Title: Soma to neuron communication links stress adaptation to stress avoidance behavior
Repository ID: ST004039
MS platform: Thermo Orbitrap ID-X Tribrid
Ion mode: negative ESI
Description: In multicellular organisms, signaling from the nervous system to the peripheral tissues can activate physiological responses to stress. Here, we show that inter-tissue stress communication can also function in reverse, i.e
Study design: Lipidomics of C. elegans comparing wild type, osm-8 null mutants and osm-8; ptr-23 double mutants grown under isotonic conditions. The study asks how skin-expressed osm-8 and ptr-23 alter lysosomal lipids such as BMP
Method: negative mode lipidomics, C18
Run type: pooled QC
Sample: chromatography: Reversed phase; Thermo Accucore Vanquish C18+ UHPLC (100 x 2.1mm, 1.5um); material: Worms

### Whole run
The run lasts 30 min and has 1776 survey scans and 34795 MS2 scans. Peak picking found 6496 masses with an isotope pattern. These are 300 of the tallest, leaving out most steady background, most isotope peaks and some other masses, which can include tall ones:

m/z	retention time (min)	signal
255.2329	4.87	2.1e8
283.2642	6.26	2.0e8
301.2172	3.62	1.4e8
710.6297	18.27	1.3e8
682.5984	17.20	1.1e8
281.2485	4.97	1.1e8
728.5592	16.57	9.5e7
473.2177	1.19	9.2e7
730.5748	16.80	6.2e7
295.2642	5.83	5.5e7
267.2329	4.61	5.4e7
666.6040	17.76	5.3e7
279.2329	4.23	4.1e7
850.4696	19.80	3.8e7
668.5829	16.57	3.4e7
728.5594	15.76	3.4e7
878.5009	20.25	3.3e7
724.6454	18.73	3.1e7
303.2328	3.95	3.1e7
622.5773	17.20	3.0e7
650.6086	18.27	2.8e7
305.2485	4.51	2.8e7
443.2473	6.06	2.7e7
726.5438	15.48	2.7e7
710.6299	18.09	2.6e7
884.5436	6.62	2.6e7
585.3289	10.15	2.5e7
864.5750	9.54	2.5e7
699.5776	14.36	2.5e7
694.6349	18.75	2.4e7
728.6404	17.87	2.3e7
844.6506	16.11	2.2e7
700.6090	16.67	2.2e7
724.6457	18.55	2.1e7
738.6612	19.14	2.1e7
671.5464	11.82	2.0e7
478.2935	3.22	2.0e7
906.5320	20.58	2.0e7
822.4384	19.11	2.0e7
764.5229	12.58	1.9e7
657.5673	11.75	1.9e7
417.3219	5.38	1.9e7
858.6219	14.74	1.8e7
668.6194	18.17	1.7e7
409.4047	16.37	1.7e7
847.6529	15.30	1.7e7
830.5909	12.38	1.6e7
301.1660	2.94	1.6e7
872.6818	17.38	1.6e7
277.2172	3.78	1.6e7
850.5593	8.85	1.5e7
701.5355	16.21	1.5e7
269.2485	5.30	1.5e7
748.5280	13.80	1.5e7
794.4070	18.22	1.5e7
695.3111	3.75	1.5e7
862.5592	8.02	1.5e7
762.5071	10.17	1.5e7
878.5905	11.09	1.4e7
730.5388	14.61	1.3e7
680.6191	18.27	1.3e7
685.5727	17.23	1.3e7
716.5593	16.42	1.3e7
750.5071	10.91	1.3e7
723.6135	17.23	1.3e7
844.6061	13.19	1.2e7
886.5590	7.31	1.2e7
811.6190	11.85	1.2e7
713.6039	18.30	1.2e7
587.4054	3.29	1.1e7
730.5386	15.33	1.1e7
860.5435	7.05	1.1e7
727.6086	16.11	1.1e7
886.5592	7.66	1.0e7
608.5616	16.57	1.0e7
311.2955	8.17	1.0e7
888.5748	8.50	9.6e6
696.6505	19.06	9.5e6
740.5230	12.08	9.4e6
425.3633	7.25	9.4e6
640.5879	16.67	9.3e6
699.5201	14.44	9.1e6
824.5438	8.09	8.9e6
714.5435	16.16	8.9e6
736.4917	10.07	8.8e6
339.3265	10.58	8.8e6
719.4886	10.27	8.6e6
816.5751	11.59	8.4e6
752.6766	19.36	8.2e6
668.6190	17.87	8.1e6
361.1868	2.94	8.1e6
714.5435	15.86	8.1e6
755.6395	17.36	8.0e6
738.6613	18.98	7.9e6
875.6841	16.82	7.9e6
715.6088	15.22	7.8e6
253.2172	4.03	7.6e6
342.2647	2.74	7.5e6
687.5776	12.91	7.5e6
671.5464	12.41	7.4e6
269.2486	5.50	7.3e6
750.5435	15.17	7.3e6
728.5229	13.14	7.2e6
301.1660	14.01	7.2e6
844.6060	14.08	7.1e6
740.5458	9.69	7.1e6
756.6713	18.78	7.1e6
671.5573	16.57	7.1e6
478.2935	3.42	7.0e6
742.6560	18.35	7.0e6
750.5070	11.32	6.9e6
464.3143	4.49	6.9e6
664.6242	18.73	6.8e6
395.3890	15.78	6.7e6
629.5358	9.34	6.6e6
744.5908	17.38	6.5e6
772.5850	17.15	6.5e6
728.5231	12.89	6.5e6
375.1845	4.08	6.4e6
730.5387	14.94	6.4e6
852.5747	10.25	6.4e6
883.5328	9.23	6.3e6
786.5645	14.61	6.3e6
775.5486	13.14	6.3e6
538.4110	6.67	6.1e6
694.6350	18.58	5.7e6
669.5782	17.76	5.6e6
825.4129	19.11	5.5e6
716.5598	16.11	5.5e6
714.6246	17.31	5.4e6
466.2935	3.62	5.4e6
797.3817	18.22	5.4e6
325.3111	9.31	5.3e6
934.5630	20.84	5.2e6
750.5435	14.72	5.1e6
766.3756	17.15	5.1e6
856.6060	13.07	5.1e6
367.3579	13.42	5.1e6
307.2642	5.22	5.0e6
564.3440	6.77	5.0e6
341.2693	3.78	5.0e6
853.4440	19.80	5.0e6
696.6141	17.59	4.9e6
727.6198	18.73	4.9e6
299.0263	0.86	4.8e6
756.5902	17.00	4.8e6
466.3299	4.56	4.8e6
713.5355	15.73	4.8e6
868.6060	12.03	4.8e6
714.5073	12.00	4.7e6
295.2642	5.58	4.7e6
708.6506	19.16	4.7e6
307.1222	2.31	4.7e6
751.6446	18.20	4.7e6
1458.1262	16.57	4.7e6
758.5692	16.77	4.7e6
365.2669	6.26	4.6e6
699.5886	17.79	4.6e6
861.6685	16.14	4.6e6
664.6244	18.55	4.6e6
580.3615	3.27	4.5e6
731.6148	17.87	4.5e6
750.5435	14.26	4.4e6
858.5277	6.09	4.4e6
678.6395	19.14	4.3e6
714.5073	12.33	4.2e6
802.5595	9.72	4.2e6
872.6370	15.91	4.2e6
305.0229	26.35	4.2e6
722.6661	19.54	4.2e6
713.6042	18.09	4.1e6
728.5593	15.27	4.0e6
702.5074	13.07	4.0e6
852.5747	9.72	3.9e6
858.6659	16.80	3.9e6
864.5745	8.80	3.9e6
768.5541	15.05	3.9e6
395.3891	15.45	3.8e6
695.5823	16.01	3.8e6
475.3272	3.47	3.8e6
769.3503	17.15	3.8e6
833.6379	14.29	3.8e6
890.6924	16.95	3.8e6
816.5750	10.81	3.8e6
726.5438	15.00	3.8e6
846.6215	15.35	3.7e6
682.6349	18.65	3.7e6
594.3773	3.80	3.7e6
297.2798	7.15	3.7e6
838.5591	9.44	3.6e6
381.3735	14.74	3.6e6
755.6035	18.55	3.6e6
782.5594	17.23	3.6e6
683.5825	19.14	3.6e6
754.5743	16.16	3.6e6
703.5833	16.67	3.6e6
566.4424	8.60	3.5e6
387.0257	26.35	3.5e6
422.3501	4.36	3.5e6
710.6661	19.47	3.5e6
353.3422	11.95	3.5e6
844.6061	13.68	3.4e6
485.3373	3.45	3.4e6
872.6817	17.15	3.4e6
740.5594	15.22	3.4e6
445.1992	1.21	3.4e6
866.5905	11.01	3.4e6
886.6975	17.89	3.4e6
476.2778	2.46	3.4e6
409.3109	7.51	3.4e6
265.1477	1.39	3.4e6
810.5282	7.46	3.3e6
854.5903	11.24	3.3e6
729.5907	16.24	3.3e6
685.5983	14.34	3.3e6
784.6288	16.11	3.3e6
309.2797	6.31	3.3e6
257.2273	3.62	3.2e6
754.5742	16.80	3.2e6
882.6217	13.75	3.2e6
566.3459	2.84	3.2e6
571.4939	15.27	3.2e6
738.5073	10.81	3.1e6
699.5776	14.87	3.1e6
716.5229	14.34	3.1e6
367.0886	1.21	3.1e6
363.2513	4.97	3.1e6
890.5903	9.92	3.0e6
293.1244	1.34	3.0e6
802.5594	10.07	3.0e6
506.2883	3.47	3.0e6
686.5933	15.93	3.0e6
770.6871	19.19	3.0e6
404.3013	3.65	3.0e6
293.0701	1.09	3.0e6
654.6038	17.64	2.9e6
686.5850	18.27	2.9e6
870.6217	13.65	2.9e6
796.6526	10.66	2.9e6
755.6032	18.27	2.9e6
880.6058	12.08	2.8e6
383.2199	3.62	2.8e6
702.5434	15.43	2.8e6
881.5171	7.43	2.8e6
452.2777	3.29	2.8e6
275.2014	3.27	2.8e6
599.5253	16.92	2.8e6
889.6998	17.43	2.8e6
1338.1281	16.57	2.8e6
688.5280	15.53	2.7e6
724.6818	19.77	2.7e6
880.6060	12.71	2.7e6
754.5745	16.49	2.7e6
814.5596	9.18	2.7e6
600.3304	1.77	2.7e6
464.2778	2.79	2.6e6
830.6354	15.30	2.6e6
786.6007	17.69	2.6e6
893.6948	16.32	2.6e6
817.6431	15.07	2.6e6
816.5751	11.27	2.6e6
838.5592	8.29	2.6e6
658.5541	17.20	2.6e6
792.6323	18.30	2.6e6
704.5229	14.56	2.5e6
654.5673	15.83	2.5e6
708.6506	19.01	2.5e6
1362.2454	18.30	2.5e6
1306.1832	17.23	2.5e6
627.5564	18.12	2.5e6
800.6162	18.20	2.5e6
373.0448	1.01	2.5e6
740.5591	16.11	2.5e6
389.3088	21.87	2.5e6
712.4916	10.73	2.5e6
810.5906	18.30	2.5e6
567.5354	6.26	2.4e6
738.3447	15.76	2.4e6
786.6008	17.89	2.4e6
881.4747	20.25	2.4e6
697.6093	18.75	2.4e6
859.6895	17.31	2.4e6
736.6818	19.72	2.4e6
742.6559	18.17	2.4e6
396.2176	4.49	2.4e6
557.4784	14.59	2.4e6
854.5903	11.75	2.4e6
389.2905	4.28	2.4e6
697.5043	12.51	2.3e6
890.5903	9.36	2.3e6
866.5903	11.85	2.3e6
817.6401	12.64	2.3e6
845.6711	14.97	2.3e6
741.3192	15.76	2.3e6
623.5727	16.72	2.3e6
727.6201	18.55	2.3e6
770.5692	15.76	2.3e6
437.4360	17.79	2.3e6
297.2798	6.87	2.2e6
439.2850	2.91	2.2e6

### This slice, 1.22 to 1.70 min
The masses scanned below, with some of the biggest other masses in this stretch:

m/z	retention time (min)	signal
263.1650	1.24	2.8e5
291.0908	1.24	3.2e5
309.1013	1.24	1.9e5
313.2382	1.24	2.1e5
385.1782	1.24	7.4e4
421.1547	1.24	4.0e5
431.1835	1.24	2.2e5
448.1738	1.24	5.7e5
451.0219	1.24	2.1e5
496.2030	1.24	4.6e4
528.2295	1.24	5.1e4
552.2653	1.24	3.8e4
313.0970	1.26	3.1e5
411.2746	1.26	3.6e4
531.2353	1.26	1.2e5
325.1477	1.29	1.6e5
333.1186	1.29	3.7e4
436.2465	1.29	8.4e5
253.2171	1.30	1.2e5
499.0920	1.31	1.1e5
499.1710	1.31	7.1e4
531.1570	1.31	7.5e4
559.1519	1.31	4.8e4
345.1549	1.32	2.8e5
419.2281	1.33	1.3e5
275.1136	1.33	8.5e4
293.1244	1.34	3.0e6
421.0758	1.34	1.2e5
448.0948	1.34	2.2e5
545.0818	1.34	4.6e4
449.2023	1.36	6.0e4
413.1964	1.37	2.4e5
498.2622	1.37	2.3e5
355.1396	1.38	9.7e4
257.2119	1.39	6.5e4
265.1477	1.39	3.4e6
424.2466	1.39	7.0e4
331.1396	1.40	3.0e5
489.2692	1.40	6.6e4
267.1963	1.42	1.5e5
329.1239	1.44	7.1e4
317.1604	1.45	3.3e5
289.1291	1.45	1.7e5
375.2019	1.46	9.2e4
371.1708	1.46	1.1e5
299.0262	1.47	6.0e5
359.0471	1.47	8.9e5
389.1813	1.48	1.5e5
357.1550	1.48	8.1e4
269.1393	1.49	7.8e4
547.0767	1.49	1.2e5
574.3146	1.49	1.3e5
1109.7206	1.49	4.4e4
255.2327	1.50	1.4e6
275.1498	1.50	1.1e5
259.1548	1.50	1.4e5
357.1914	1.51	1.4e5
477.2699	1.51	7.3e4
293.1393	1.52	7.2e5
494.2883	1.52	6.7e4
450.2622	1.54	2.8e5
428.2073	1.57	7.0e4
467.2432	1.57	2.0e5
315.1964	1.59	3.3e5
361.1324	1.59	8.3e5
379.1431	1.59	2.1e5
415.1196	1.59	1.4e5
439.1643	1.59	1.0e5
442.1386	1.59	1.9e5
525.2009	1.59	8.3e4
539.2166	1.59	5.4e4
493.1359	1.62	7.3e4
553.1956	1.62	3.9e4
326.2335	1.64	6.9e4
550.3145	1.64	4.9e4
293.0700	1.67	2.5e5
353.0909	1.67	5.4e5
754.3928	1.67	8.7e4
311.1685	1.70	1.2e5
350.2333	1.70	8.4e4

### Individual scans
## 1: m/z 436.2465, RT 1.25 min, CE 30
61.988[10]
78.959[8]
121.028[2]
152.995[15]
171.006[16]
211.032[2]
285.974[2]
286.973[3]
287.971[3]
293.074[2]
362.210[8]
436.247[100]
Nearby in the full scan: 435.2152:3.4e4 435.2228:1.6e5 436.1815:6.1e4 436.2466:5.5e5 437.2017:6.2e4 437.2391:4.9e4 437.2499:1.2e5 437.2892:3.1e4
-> Best ion formula, uncertain: C20H39NO7P-.
Assigned peaks:
436.247 precursor
362.210 C17H33NO5P-
171.006 C3H8O6P-
152.995 C3H6O5P-
78.959 O3P-

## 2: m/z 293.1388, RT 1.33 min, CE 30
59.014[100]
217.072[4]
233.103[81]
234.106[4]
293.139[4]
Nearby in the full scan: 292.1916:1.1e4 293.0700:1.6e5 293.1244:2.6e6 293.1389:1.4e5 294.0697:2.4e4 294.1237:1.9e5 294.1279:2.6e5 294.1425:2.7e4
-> Best ion formula, uncertain: C16H21O5-. The spectrum may be mixed.
Assigned peaks:
293.139 precursor
59.014 C2H3O2-

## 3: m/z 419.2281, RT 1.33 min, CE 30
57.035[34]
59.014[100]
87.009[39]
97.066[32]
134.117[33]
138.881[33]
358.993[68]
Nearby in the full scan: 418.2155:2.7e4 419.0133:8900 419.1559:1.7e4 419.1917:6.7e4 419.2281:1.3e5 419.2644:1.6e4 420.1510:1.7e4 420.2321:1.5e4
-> Best ion formula, uncertain: C20H35O9-. This scan alone may not settle the call.
Assigned peaks:
97.066 C6H9O-
87.009 C3H3O3-
59.014 C2H3O2-
57.035 C3H5O-

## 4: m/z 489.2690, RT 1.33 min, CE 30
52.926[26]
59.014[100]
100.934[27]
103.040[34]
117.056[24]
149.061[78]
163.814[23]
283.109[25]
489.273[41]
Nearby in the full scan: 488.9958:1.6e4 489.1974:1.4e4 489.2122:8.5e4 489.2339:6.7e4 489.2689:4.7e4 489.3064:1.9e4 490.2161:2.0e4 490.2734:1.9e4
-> Ranked ion formulas (unconfirmed): C24H41O10-, score 0.21. The spectrum may be mixed.

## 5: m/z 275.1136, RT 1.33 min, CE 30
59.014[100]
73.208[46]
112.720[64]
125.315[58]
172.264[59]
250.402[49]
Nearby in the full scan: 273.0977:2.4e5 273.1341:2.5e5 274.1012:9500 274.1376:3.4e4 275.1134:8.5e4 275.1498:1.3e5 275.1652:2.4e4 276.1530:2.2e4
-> Composition C12H19O7-; not identified further. This scan alone may not settle the call. The spectrum may be mixed.

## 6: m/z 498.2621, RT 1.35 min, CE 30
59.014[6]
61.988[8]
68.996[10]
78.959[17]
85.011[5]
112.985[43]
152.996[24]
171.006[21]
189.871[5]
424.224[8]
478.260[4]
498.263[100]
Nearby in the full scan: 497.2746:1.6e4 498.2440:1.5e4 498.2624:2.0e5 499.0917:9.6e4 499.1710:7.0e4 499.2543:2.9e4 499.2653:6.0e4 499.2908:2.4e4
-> Best ion formula, uncertain: C25H41NO7P-.
Assigned peaks:
498.263 precursor
171.006 C3H8O6P-
152.996 C3H6O5P-
78.959 O3P-
59.014 C2H3O2-

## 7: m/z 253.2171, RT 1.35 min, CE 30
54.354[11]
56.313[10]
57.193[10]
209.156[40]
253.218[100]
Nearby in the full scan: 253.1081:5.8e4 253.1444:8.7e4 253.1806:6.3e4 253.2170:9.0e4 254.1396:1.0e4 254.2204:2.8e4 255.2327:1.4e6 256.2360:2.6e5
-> Ion C16H29O2-, likely [M-H]- of C16H30O2; structure open. This scan alone may not settle the call. The spectrum may be mixed.
Assigned peaks:
253.218 precursor
209.156 C13H21O2-

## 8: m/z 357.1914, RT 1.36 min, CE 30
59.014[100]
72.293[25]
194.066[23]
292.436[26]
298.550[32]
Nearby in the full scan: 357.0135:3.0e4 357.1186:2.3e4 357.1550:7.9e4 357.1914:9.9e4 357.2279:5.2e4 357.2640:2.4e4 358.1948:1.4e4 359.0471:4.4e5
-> Composition C18H29O7-; not identified further. This scan alone may not settle the call. The spectrum may be mixed.

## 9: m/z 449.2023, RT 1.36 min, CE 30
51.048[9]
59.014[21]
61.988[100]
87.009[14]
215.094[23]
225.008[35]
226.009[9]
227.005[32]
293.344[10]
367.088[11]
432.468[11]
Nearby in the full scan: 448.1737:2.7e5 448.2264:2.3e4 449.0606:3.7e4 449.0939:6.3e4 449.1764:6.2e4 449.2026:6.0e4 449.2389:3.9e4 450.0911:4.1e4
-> Best ion formula, uncertain: C20H33O11-. Another ion of the same compound would help confirm this. Some main peaks are unassigned, so the spectrum may be mixed. The spectrum may be mixed.

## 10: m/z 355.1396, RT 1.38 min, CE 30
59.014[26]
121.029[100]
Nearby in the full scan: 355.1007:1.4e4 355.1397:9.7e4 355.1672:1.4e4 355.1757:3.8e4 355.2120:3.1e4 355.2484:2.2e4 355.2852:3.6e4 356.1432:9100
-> Composition C17H23O8-; not identified further.
Assigned peaks:
121.029 C7H5O2-
59.014 C2H3O2-

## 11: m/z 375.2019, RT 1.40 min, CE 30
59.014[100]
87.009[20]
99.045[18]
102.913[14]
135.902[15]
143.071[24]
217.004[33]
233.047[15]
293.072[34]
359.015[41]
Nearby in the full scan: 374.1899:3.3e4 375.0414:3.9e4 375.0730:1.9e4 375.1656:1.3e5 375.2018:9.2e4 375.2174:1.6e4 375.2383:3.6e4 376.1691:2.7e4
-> Best ion formula, uncertain: C18H31O8-. The spectrum may be mixed.
Assigned peaks:
143.071 C7H11O3-
99.045 C5H7O2-
87.009 C3H3O3-
59.014 C2H3O2-

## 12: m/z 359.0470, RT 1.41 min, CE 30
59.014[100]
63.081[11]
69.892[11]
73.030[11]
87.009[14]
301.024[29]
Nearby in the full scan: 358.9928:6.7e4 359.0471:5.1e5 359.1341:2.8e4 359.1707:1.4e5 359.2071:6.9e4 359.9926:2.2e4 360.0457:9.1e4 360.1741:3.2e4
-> Unassigned.

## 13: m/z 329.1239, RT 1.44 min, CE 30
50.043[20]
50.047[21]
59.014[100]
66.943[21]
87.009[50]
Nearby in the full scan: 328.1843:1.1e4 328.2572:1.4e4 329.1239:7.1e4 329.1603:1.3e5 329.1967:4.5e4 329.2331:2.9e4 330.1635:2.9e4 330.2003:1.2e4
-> Composition C15H21O8-; not identified further.
Assigned peaks:
87.009 C3H3O3-
59.014 C2H3O2-

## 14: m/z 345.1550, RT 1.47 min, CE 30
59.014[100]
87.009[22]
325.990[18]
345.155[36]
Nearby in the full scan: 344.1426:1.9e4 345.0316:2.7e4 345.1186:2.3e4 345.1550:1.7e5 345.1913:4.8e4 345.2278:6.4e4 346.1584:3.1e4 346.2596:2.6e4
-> Composition C16H25O8-; not identified further.
Assigned peaks:
345.155 precursor
87.009 C3H3O3-
59.014 C2H3O2-

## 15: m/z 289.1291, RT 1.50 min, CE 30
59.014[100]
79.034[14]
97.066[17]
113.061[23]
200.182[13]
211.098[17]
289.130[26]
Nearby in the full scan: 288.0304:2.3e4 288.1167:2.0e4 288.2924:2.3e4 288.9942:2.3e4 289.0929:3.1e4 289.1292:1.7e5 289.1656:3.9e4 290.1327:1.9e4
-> Composition C13H21O7-; not identified further.
Assigned peaks:
289.130 precursor
211.098 C11H15O4-
113.061 C6H9O2-
97.066 C6H9O-
59.014 C2H3O2-

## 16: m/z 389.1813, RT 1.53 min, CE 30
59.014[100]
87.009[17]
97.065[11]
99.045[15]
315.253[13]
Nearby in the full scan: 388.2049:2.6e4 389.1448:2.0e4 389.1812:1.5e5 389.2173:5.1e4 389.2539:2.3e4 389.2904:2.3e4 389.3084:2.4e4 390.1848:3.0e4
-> Composition C18H29O9-; not identified further.
Assigned peaks:
99.045 C5H7O2-
97.065 C6H9O-
87.009 C3H3O3-
59.014 C2H3O2-

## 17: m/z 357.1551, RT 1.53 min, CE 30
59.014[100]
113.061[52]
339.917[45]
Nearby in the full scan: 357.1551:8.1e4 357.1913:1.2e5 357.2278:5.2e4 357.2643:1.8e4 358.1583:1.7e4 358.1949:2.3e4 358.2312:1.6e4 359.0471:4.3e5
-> Composition C17H25O8-; not identified further.
Assigned peaks:
113.061 C6H9O2-
59.014 C2H3O2-

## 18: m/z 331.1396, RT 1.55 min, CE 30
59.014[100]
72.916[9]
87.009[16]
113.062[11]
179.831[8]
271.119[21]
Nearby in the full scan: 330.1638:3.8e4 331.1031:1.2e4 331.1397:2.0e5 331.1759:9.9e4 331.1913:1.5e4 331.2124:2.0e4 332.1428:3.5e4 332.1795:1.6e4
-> Composition C15H23O8-; not identified further.
Assigned peaks:
271.119 C13H19O6-
113.062 C6H9O2-
87.009 C3H3O3-
59.014 C2H3O2-

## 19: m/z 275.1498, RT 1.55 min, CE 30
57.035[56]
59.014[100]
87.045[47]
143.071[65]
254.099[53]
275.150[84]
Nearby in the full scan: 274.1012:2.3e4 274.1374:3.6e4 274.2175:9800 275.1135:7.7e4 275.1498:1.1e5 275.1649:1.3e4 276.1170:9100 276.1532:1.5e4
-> Composition C13H23O6-; not identified further.
Assigned peaks:
275.150 precursor
143.071 C7H11O3-
87.045 C4H7O2-
59.014 C2H3O2-
57.035 C3H5O-

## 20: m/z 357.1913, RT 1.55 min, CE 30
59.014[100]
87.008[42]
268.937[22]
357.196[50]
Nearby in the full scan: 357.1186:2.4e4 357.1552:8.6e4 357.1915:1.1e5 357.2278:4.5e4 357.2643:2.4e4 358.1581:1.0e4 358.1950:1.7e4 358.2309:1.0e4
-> Composition C18H29O7-; not identified further.
Assigned peaks:
357.196 precursor
87.008 C3H3O3-
59.014 C2H3O2-

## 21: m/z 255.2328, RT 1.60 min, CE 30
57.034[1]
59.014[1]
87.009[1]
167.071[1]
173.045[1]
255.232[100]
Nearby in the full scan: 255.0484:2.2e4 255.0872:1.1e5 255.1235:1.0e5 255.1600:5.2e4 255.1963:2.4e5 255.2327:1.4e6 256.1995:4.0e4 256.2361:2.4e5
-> Best ion formula, uncertain: C16H31O2-.

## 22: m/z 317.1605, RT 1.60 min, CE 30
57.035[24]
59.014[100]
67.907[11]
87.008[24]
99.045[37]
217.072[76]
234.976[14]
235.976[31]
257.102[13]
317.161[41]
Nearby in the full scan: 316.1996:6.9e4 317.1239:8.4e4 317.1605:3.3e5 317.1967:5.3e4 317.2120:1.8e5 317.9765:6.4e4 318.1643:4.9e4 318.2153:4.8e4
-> Best ion formula, uncertain: C15H25O7-. The spectrum may be mixed.
Assigned peaks:
317.161 precursor
217.072 C9H13O6-
99.045 C5H7O2-
87.008 C3H3O3-
59.014 C2H3O2-
57.035 C3H5O-

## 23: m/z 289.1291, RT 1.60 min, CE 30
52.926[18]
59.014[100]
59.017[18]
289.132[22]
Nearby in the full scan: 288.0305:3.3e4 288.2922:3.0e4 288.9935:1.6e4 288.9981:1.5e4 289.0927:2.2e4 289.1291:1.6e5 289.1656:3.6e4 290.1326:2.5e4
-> Composition C13H21O7-; not identified further. This scan alone may not settle the call.
Assigned peaks:
289.132 precursor
59.014 C2H3O2-

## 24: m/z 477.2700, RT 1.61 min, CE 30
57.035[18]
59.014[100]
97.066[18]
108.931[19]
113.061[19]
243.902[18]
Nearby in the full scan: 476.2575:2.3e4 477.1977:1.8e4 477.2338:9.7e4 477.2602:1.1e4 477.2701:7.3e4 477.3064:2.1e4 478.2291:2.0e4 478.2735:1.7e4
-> Best ion formula, uncertain: C23H41O10-. Another ion of the same compound would help confirm this. The spectrum may be mixed.
Assigned peaks:
113.061 C6H9O2-
97.066 C6H9O-
59.014 C2H3O2-
57.035 C3H5O-

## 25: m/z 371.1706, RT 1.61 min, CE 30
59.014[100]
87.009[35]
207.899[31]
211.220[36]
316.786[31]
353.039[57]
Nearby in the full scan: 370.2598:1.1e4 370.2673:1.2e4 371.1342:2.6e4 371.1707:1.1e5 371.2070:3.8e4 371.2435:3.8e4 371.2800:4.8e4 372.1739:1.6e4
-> Composition C18H27O8-; not identified further. This scan alone may not settle the call. Some main peaks are unassigned, so the spectrum may be mixed. The spectrum may be mixed.

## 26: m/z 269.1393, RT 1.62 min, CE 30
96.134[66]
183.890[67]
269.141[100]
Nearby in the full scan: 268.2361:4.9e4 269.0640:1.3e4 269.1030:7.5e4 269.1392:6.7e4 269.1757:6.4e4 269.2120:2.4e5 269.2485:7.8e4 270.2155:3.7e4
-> Best ion formula, uncertain: C14H21O5-. This scan alone may not settle the call. The spectrum may be mixed.

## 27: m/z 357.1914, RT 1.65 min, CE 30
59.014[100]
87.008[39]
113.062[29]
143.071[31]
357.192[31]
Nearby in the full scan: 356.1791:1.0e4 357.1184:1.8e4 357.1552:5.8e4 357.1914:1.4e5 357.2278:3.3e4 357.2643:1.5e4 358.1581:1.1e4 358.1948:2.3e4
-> Composition C18H29O7-; not identified further.
Assigned peaks:
357.192 precursor
143.071 C7H11O3-
113.062 C6H9O2-
87.008 C3H3O3-
59.014 C2H3O2-

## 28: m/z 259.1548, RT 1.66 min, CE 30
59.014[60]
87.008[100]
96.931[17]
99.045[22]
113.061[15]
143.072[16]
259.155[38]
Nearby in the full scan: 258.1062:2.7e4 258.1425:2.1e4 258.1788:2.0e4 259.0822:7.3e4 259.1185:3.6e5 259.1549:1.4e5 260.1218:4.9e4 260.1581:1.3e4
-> Composition C13H23O5-; not identified further.
Assigned peaks:
259.155 precursor
143.072 C7H11O3-
113.061 C6H9O2-
99.045 C5H7O2-
87.008 C3H3O3-
59.014 C2H3O2-

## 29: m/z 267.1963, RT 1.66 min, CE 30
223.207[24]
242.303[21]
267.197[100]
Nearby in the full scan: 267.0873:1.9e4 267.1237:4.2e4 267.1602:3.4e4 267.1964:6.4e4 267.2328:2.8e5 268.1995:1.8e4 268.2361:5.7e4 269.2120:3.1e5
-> Composition C16H27O3-; not identified further. Another ion of the same compound would help confirm this.
Assigned peaks:
267.197 precursor
223.207 C15H27O-

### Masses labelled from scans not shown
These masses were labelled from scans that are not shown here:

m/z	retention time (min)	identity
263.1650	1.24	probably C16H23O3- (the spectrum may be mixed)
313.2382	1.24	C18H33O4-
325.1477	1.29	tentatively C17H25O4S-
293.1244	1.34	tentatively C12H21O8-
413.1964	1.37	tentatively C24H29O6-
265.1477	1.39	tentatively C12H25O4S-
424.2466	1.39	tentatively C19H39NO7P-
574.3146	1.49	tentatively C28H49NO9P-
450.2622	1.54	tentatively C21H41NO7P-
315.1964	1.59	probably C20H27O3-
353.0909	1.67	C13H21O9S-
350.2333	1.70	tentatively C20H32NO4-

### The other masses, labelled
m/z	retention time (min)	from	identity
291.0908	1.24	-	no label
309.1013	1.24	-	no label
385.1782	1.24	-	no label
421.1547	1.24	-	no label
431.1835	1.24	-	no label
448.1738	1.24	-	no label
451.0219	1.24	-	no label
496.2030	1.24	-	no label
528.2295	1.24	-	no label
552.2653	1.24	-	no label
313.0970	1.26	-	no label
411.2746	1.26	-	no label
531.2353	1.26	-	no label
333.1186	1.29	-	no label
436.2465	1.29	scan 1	tentatively C20H39NO7P-
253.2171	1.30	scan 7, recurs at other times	probably C16H30O2 [M-H]- (the spectrum may be mixed) (perhaps background, or a peak's tail)
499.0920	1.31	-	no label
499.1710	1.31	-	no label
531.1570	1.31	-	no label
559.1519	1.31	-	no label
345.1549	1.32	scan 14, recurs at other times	C16H25O8- (perhaps background, or a peak's tail)
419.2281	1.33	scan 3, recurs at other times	tentatively C20H35O9- (perhaps background, or a peak's tail)
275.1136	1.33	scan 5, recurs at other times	probably C12H19O7- (the spectrum may be mixed) (perhaps background, or a peak's tail)
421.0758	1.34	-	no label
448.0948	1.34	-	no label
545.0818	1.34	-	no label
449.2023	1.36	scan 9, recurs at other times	tentatively C20H33O11- (the spectrum may be mixed) (perhaps background, or a peak's tail)
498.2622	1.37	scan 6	tentatively C25H41NO7P-
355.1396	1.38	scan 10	C17H23O8-
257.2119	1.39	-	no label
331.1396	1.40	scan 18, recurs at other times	C15H23O8- (perhaps background, or a peak's tail)
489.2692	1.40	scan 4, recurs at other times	no label (perhaps background, or a peak's tail)
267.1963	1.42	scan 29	probably C16H27O3-
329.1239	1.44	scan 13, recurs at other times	C15H21O8- (perhaps background, or a peak's tail)
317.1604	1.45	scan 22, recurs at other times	tentatively C15H25O7- (the spectrum may be mixed) (perhaps background, or a peak's tail)
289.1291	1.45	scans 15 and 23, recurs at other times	C13H21O7- (perhaps background, or a peak's tail)
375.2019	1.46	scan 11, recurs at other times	tentatively C18H31O8- (the spectrum may be mixed) (perhaps background, or a peak's tail)
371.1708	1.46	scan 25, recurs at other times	probably C18H27O8- (the spectrum may be mixed) (perhaps background, or a peak's tail)
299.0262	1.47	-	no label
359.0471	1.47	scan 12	no label
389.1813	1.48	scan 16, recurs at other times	C18H29O9- (perhaps background, or a peak's tail)
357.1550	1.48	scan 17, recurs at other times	C17H25O8- (perhaps background, or a peak's tail)
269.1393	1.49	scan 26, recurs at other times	tentatively C14H21O5- (the spectrum may be mixed) (perhaps background, or a peak's tail)
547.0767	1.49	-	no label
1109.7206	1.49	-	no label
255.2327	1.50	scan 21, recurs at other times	tentatively C16H31O2- (perhaps background, or a peak's tail)
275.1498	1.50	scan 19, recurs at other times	C13H23O6- (perhaps background, or a peak's tail)
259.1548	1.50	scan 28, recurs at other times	C13H23O5- (perhaps background, or a peak's tail)
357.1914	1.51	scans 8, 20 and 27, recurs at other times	probably C18H29O7- (the spectrum may be mixed) (perhaps background, or a peak's tail)
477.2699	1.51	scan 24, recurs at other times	tentatively C23H41O10- (the spectrum may be mixed) (perhaps background, or a peak's tail)
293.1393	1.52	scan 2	tentatively C16H21O5- (the spectrum may be mixed)
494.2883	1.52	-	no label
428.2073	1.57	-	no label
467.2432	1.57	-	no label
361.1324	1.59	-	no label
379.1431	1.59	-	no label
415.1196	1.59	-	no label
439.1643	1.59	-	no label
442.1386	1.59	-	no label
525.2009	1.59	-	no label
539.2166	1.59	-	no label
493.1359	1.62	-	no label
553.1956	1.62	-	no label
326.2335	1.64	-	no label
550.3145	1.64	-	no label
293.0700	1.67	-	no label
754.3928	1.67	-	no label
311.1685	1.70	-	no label